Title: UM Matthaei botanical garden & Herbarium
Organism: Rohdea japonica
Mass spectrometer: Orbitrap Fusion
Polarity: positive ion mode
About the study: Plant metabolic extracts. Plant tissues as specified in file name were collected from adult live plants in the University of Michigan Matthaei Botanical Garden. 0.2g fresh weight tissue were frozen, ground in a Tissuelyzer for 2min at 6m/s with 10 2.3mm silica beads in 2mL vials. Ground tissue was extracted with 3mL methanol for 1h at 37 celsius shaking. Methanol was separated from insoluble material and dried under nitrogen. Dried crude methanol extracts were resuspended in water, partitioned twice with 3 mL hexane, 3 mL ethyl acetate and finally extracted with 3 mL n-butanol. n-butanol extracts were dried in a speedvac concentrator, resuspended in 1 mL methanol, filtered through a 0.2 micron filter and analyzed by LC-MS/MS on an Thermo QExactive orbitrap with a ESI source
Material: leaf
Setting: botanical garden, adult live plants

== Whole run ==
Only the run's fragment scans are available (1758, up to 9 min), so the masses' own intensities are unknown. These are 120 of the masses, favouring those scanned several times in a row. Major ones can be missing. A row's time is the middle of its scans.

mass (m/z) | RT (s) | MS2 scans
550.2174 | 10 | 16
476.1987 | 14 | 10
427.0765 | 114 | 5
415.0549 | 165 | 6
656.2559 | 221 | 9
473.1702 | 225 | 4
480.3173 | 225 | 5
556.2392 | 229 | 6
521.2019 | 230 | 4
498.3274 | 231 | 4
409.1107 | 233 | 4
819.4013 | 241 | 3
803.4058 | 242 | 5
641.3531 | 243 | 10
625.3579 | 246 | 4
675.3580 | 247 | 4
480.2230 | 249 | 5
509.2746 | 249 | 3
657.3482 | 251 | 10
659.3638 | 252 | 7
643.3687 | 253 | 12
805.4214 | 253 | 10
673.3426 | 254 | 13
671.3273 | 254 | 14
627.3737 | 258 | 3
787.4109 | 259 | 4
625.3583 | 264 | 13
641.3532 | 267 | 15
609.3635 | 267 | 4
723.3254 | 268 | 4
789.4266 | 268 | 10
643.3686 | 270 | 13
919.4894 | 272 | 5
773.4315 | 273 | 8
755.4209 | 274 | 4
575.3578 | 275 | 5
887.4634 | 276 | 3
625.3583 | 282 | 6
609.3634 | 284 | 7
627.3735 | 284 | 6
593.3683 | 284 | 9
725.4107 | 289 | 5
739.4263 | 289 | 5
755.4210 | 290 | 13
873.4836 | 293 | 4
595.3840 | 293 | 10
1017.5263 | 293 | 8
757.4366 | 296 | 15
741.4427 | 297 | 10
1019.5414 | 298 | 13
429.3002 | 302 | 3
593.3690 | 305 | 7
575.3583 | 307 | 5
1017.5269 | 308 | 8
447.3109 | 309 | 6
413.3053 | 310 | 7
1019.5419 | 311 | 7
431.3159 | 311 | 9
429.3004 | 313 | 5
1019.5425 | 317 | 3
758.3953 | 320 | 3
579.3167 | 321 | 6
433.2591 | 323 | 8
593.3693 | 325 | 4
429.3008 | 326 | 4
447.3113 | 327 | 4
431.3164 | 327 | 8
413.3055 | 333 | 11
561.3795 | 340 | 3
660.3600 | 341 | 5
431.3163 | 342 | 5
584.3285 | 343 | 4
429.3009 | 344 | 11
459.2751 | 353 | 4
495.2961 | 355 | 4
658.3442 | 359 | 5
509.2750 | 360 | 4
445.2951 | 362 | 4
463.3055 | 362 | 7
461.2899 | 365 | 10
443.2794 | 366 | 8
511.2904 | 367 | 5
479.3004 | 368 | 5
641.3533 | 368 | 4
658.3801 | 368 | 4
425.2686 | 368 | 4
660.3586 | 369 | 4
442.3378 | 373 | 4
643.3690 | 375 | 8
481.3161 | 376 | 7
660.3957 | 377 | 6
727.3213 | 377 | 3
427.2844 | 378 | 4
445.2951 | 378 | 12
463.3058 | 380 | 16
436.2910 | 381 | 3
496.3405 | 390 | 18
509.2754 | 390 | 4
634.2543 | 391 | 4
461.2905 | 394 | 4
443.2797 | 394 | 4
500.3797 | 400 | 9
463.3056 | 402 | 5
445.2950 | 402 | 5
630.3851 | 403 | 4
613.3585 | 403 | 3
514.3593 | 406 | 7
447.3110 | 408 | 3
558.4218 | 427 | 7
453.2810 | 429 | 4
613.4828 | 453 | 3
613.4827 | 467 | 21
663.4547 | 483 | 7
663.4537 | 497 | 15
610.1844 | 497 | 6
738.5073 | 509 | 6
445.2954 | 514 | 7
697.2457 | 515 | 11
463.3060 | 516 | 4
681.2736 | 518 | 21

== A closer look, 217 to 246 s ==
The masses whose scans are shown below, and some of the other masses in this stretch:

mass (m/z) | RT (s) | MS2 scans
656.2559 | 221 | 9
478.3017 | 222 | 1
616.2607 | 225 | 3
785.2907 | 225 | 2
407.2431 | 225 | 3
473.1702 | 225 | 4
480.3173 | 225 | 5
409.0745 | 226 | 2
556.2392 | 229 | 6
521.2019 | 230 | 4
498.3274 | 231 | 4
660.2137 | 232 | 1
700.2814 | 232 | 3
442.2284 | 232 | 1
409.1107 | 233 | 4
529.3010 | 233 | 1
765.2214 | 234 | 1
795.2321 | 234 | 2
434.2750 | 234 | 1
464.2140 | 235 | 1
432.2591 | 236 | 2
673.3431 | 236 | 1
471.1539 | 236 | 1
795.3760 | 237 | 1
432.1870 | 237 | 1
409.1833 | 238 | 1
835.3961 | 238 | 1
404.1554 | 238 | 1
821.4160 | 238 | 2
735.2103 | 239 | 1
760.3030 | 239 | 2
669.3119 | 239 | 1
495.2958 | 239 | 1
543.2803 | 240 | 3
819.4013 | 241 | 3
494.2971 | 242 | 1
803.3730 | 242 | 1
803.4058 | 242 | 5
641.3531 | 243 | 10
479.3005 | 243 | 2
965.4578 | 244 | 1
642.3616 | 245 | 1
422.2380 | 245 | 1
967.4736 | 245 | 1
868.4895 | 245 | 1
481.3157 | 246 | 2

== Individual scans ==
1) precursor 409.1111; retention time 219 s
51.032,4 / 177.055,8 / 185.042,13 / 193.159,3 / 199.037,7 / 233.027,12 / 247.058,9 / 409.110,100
Ion C17H22NaO10+, likely [M+Na]+ of C17H22O10; structure open.
Fragment ions:
- 409.110 = C17H22NaO10+ precursor
- 247.058 = C11H12NaO5+
- 233.027 = C6H10NaO8+
- 199.037 = C10H8NaO3+
- 193.159 = C13H21O+
- 185.042 = C6H10NaO5+
- 177.055 = C10H9O3+

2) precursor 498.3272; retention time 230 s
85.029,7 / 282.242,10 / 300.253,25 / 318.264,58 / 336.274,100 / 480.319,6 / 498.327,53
Ion formula C23H48NO10+; adduct and structure open. Class: Fatty Acyls.
Fragment ions:
- 498.327 = C23H48NO10+ precursor
- 336.274 = C17H38NO5+
- 318.264 = C17H36NO4+
- 300.253 = C17H34NO3+
- 85.029 = C4H5O2+

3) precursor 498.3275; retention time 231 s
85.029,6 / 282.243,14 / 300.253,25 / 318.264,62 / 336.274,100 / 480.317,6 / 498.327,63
Ion C23H48NO10+, likely [M+H]+ of C23H47NO10; structure open. Class: Fatty Acyls.
Fragment ions:
- 498.327 = C23H48NO10+ precursor
- 480.317 = C23H46NO9+ loss of H2O
- 336.274 = C17H38NO5+
- 318.264 = C17H36NO4+
- 300.253 = C17H34NO3+
- 85.029 = C4H5O2+

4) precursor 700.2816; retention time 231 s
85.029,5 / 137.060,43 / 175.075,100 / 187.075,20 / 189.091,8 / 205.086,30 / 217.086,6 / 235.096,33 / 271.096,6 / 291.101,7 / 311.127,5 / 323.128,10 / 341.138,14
Neutral formula C32H42O16 ([M+NH4]+); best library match Pinoresinol diglucoside, SMILES COc1cc(C2OCC3C(c4ccc(OC5OC(CO)C(O)C(O)C5O)c(OC)c4)OCC23)ccc1OC1OC(CO)C(O)C(O)C1O. No standard was run, so an isomer is possible. Compound class: Lignan glycosides.
Fragment ions:
- 341.138 = C20H21O5+
- 323.128 = C20H19O4+
- 311.127 = C19H19O4+
- 291.101 = C19H15O3+
- 271.096 = C16H15O4+
- 235.096 = C13H15O4+
- 217.086 = C13H13O3+
- 205.086 = C12H13O3+
- 189.091 = C12H13O2+
- 187.075 = C12H11O2+
- 175.075 = C11H11O2+
- 137.060 = C8H9O2+
- 85.029 = C4H5O2+

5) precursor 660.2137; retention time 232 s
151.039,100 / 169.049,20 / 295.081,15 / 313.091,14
Ion C28H38NO17+, likely [M+NH4]+ of C28H34O17; structure open. Class: Tannins.
Chance of each structure for C28H34O17 [M+NH4]+:
- Brartemicin, Cc1cc(O)cc(O)c1C(=O)OCC1OC(OC2OC(COC(=O)c3c(C)cc(O)cc3O)C(O)C(O)C2O)C(O)C(O)C1O, p=24%
- COc1cc(C(=O)OCC2OC(OC3OC(COC(=O)c4ccc(O)c(OC)c4)C(O)C(O)C3O)C(O)C(O)C2O)ccc1O (in silico), p=9%
- COc1ccc(C(=O)OCC2OC(OC3OC(COC(=O)c4ccc(OC)cc4O)C(O)C(O)C3O)C(O)C(O)C2O)c(O)c1, p=5%
- other, p=62%
Fragment ions:
- 295.081 = C14H15O7+
- 169.049 = C8H9O4+
- 151.039 = C8H7O3+

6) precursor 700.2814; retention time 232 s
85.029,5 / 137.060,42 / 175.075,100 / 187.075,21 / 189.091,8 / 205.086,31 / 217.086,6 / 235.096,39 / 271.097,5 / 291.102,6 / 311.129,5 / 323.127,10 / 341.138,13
Level 2: Pinoresinol diglucoside | C32H42O16 | [M+NH4]+ | COc1cc(C2OCC3C(c4ccc(OC5OC(CO)C(O)C(O)C5O)c(OC)c4)OCC23)ccc1OC1OC(CO)C(O)C(O)C1O Regioisomers cannot be ruled out by MS2. Class: Lignans, neolignans and related compounds > Lignan glycosides.
Fragment ions:
- 341.138 = C20H21O5+
- 323.127 = C20H19O4+
- 311.129 = C19H19O4+
- 291.102 = C19H15O3+
- 271.097 = C16H15O4+
- 235.096 = C13H15O4+
- 217.086 = C13H13O3+
- 205.086 = C12H13O3+
- 189.091 = C12H13O2+
- 187.075 = C12H11O2+
- 175.075 = C11H11O2+
- 137.060 = C8H9O2+
- 85.029 = C4H5O2+

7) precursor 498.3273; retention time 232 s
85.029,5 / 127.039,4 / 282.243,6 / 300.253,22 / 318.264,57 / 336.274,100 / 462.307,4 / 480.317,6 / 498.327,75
Ion formula C23H48NO10+; adduct and structure open. Class: Fatty Acyls.
Fragment ions:
- 498.327 = C23H48NO10+ precursor
- 480.317 = C23H46NO9+ loss of H2O
- 462.307 = C23H44NO8+ loss of 2 H2O
- 336.274 = C17H38NO5+
- 318.264 = C17H36NO4+
- 300.253 = C17H34NO3+
- 127.039 = C6H7O3+
- 85.029 = C4H5O2+

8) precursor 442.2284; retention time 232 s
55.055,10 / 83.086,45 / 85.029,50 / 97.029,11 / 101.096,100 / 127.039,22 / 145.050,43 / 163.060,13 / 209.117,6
Ion C18H36NO11+, likely [M+NH4]+ of C18H32O11; structure open. Class: Fatty Acyls.
Fragment ions:
- 209.117 = C12H17O3+
- 163.060 = C6H11O5+
- 145.050 = C6H9O4+
- 127.039 = C6H7O3+
- 101.096 = C6H13O+
- 97.029 = C5H5O2+
- 85.029 = C4H5O2+
- 83.086 = C6H11+
- 55.055 = C4H7+

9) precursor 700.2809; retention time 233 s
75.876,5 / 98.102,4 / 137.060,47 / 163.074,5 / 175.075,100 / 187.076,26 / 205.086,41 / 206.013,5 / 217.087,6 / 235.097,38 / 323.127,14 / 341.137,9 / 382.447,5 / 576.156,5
Level 2: Pinoresinol diglucoside | C32H42O16 | [M+NH4]+ | COc1cc(C2OCC3C(c4ccc(OC5OC(CO)C(O)C(O)C5O)c(OC)c4)OCC23)ccc1OC1OC(CO)C(O)C(O)C1O Isomers are not excluded. (Lignans, neolignans and related compounds / Lignan glycosides).
Fragment ions:
- 323.127 = C20H19O4+
- 235.097 = C13H15O4+
- 217.087 = C13H13O3+
- 205.086 = C12H13O3+
- 187.076 = C12H11O2+
- 175.075 = C11H11O2+
- 137.060 = C8H9O2+

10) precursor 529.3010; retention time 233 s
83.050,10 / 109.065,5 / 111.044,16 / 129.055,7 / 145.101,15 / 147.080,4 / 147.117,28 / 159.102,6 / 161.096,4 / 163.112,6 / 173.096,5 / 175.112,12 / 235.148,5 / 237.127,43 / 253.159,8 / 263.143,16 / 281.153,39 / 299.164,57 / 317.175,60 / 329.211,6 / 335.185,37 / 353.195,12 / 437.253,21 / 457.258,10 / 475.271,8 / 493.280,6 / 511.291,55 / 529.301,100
Best ion formula, uncertain: C27H45O10+.
Fragment ions:
- 529.301 = C27H45O10+ precursor
- 511.291 = C27H43O9+ loss of H2O
- 493.280 = C27H41O8+ loss of 2 H2O
- 475.271 = C27H39O7+ loss of 3 H2O
- 457.258 = C27H37O6+
- 437.253 = C24H37O7+ loss of C3H8O3
- 353.195 = C19H29O6+
- 335.185 = C19H27O5+
- 281.153 = C19H21O2+
- 263.143 = C19H19O+
- 253.159 = C18H21O+
- 237.127 = C17H17O+
- 235.148 = C18H19+
- 175.112 = C12H15O+
- 173.096 = C12H13O+
- 163.112 = C11H15O+
- 161.096 = C11H13O+
- 159.102 = C8H15O3+
- 147.117 = C11H15+
- 147.080 = C10H11O+
- 145.101 = C11H13+
- 129.055 = C6H9O3+
- 111.044 = C6H7O2+
- 109.065 = C7H9O+
- 83.050 = C5H7O+

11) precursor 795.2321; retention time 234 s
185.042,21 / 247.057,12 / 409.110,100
This mass peaks at the same time as that of scan 1, and together they fit one molecule, C17H22O10, as [M+Na]+ there and [2M+Na]+ here. The ion is then C34H44NaO20+.
Fragment ions:
- 409.110 = C17H22NaO10+
- 247.057 = C11H12NaO5+
- 185.042 = C6H10NaO5+

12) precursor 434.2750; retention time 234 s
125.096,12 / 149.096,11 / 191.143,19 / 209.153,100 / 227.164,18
Ion C21H40NO8+, likely [M+NH4]+ of C21H36O8; structure open.
Fragment ions:
- 227.164 = C13H23O3+
- 209.153 = C13H21O2+
- 191.143 = C13H19O+
- 149.096 = C10H13O+
- 125.096 = C8H13O+

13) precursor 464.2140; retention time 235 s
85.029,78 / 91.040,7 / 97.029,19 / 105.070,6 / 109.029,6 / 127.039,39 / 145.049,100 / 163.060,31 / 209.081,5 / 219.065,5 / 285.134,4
Ion C20H34NO11+, likely [M+NH4]+ of C20H30O11; structure open. Class: Organooxygen compounds.
Chance of each structure for C20H30O11 [M+NH4]+:
- OCC1OC(OCC2OC(OCCc3ccccc3)C(O)C(O)C2O)C(O)C(O)C1O, p=13%
- Phenethyl sophoroside, OCC1OC(OC2C(OCCc3ccccc3)OC(CO)C(O)C2O)C(O)C(O)C1O, p=7%
- other, p=80%
Fragment ions:
- 285.134 = C14H21O6+
- 219.065 = C12H11O4+
- 209.081 = C11H13O4+
- 163.060 = C6H11O5+
- 145.049 = C6H9O4+
- 127.039 = C6H7O3+
- 109.029 = C6H5O2+
- 105.070 = C8H9+
- 97.029 = C5H5O2+
- 91.040 = C3H7O3+
- 85.029 = C4H5O2+

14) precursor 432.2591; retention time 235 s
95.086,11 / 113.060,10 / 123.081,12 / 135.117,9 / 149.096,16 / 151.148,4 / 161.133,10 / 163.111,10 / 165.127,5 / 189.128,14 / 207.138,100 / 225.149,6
Ion C21H38NO8+, likely [M+NH4]+ of C21H34O8; structure open.
Fragment ions:
- 225.149 = C13H21O3+
- 207.138 = C13H19O2+
- 189.128 = C13H17O+
- 165.127 = C11H17O+
- 163.111 = C11H15O+
- 161.133 = C12H17+
- 151.148 = C11H19+
- 149.096 = C10H13O+
- 135.117 = C10H15+
- 123.081 = C8H11O+
- 113.060 = C6H9O2+
- 95.086 = C7H11+

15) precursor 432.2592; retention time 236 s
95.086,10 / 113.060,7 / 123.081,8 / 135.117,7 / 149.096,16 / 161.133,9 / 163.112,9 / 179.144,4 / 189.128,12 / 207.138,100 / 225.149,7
Ion C21H38NO8+, likely [M+NH4]+ of C21H34O8; structure open.
Fragment ions:
- 225.149 = C13H21O3+
- 207.138 = C13H19O2+
- 189.128 = C13H17O+
- 179.144 = C12H19O+
- 163.112 = C11H15O+
- 161.133 = C12H17+
- 149.096 = C10H13O+
- 135.117 = C10H15+
- 123.081 = C8H11O+
- 113.060 = C6H9O2+
- 95.086 = C7H11+

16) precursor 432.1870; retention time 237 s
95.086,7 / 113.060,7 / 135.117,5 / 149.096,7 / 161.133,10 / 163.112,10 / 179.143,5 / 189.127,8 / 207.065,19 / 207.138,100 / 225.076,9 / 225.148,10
Ion C19H30NO10+, likely [M+NH4]+ of C19H26O10; structure open.
Chance of each structure for C19H26O10 [M+NH4]+:
- CCOC1OC(COC(=O)C=Cc2cc(OC)c(O)c(OC)c2)C(O)C(O)C1O (in silico), p=14%
- CCOC1OC(CO)C(O)C(O)C1OC(=O)C=Cc1cc(OC)c(O)c(OC)c1, p=5%
- other, p=81%
Fragment ions:
- 225.148 = C13H21O3+
- 225.076 = C11H13O5+
- 207.138 = C13H19O2+
- 207.065 = C11H11O4+
- 189.127 = C13H17O+
- 179.143 = C12H19O+
- 163.112 = C11H15O+
- 161.133 = C12H17+
- 149.096 = C10H13O+
- 135.117 = C10H15+
- 113.060 = C6H9O2+
- 95.086 = C7H11+

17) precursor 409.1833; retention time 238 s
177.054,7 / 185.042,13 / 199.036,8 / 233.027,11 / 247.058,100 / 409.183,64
Best ion formula, uncertain: C19H30NaO8+.
Fragment ions:
- 409.183 = C19H30NaO8+ precursor
- 247.058 = C11H12NaO5+
- 233.027 = C6H10NaO8+
- 185.042 = C6H10NaO5+
- 177.054 = C10H9O3+

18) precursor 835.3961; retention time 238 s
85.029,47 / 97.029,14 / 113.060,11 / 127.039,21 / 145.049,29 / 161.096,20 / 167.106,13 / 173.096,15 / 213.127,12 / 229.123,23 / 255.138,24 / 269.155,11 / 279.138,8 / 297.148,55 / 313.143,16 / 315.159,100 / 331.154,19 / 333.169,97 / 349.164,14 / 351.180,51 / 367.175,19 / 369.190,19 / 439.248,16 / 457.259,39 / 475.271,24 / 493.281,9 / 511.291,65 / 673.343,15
Ion C39H63O19+, likely [M+H]+ of C39H62O19; structure open.
Fragment ions:
- 673.343 = C33H53O14+
- 511.291 = C27H43O9+
- 493.281 = C27H41O8+
- 457.259 = C27H37O6+
- 439.248 = C27H35O5+
- 367.175 = C19H27O7+
- 351.180 = C19H27O6+
- 349.164 = C19H25O6+
- 333.169 = C19H25O5+
- 331.154 = C19H23O5+
- 315.159 = C19H23O4+
- 313.143 = C19H21O4+
- 297.148 = C19H21O3+
- 279.138 = C19H19O2+
- 255.138 = C17H19O2+
- 229.123 = C15H17O2+
- 213.127 = C15H17O+
- 173.096 = C12H13O+
- 167.106 = C10H15O2+
- 161.096 = C11H13O+
- 145.049 = C6H9O4+
- 127.039 = C6H7O3+
- 113.060 = C6H9O2+
- 97.029 = C5H5O2+
- 85.029 = C4H5O2+

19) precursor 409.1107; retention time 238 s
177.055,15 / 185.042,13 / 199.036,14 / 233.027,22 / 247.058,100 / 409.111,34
Ion C17H22NaO10+, likely [M+Na]+ of C17H22O10; structure open.
Fragment ions:
- 409.111 = C17H22NaO10+ precursor
- 247.058 = C11H12NaO5+
- 233.027 = C6H10NaO8+
- 199.036 = C10H8NaO3+
- 185.042 = C6H10NaO5+
- 177.055 = C10H9O3+

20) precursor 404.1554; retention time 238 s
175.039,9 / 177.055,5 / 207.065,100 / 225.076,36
This mass peaks at the same time as that of scan 1, and together they fit one molecule, C17H22O10, as [M+Na]+ there and [M+NH4]+ here. So this ion is probably C17H26NO10+.
Chance of each structure for C17H22O10 [M+NH4]+:
- Sinapic acid O-glucoside, COc1cc(C=CC(=O)O)cc(OC)c1OC1OC(CO)C(O)C(O)C1O, p=44%
- Sinapoylhexoside, COc1cc(C=CC(=O)OC2OC(CO)C(O)C(O)C2O)cc(OC)c1O, p=40%
- other, p=16%
Fragment ions:
- 225.076 = C11H13O5+
- 207.065 = C11H11O4+
- 177.055 = C10H9O3+
- 175.039 = C10H7O3+

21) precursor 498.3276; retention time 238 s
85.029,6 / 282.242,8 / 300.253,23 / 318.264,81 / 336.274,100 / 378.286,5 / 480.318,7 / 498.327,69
Ion formula C23H48NO10+; adduct and structure open. Class: Fatty Acyls.
Fragment ions:
- 498.327 = C23H48NO10+ precursor
- 480.318 = C23H46NO9+ loss of H2O
- 378.286 = C19H40NO6+
- 336.274 = C17H38NO5+
- 318.264 = C17H36NO4+
- 300.253 = C17H34NO3+
- 85.029 = C4H5O2+

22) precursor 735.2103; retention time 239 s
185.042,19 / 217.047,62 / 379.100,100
Ion formula C32H40NaO18+; adduct and structure open.
Fragment ions:
- 379.100 = C16H20NaO9+
- 217.047 = C10H10NaO4+
- 185.042 = C6H10NaO5+

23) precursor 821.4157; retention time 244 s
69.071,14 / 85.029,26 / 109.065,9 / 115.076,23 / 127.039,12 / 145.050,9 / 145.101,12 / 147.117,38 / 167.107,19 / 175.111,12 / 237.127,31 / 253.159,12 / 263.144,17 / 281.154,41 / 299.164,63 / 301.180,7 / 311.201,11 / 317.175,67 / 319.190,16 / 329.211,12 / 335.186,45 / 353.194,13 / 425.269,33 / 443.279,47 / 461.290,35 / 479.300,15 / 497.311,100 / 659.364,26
Ion C39H65O18+, likely [M+H]+ of C39H64O18; structure open.
Fragment ions:
- 659.364 = C33H55O13+
- 497.311 = C27H45O8+
- 479.300 = C27H43O7+
- 461.290 = C27H41O6+
- 443.279 = C27H39O5+
- 425.269 = C27H37O4+
- 335.186 = C19H27O5+
- 329.211 = C21H29O3+
- 319.190 = C19H27O4+
- 317.175 = C19H25O4+
- 311.201 = C21H27O2+
- 301.180 = C19H25O3+
- 299.164 = C19H23O3+
- 281.154 = C19H21O2+
- 263.144 = C19H19O+
- 253.159 = C18H21O+
- 237.127 = C17H17O+
- 175.111 = C12H15O+
- 167.107 = C10H15O2+
- 147.117 = C11H15+
- 145.101 = C11H13+
- 145.050 = C6H9O4+
- 127.039 = C6H7O3+
- 115.076 = C6H11O2+
- 109.065 = C7H9O+
- 85.029 = C4H5O2+
- 69.071 = C5H9+

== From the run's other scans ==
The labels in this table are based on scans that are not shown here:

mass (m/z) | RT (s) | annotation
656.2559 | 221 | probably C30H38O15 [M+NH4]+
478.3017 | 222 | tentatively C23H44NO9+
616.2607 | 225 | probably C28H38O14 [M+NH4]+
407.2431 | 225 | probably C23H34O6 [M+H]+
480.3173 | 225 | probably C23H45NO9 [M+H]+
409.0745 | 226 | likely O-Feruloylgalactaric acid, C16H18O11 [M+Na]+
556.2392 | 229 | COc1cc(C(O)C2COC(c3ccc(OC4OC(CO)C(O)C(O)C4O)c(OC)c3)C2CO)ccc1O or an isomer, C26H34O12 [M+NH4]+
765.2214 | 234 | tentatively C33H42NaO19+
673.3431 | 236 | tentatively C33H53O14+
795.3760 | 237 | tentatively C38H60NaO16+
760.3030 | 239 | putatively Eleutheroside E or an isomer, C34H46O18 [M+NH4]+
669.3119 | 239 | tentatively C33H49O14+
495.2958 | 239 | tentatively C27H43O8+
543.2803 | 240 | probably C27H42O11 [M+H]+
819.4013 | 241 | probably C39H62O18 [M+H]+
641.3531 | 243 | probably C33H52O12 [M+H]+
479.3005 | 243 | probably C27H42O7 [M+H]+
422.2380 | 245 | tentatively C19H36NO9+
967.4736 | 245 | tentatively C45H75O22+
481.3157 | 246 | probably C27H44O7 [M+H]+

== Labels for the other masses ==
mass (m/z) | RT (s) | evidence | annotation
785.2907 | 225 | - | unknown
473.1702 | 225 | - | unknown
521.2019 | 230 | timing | probably [M+H-H2O]+ of the molecule that gives 556.2392 (C26H34O12)
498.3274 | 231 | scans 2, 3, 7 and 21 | probably C23H47NO10 [M+H]+
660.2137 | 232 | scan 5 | probably C28H34O17 [M+NH4]+
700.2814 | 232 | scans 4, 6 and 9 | putatively Pinoresinol diglucoside or an isomer, C32H42O16 [M+NH4]+
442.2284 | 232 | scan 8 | probably C18H32O11 [M+NH4]+
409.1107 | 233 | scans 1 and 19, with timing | probably [M+Na]+ of the molecule that gives 404.1554 (C17H22O10)
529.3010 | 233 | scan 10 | tentatively C27H45O10+
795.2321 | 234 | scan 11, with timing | probably [2M+Na]+ of the molecule that gives 404.1554 (C17H22O10)
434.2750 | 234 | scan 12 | probably C21H36O8 [M+NH4]+
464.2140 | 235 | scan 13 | probably C20H30O11 [M+NH4]+
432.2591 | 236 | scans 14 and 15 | probably C21H34O8 [M+NH4]+
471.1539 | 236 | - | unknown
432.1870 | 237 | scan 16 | probably C19H26O10 [M+NH4]+
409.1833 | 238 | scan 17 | tentatively C19H30NaO8+
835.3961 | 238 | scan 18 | probably C39H62O19 [M+H]+
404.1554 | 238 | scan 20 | probably C17H22O10 [M+NH4]+
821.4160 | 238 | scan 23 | probably C39H64O18 [M+H]+
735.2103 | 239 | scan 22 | C32H40NaO18+
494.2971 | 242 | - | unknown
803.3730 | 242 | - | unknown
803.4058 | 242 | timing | probably [M+H-H2O]+ of the molecule that gives 821.4160 (C39H64O18)
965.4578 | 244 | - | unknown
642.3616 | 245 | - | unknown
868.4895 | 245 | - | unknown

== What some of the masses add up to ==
- At 229 s, 2 masses probably come from one molecule, COc1cc(C(O)C2COC(c3ccc(OC4OC(CO)C(O)C(O)C4O)c(OC)c3)C2CO)ccc1O or an isomer (C26H34O12): 556.2392 [M+NH4]+ and 521.2019 [M+H-H2O]+.
- At 238 s, 3 masses probably come from one molecule, C17H22O10: 404.1554 [M+NH4]+, 409.1107 [M+Na]+ and 795.2321 [2M+Na]+.
- At 238 s, 2 masses probably come from one molecule, C39H64O18: 821.4160 [M+H]+ and 803.4058 [M+H-H2O]+.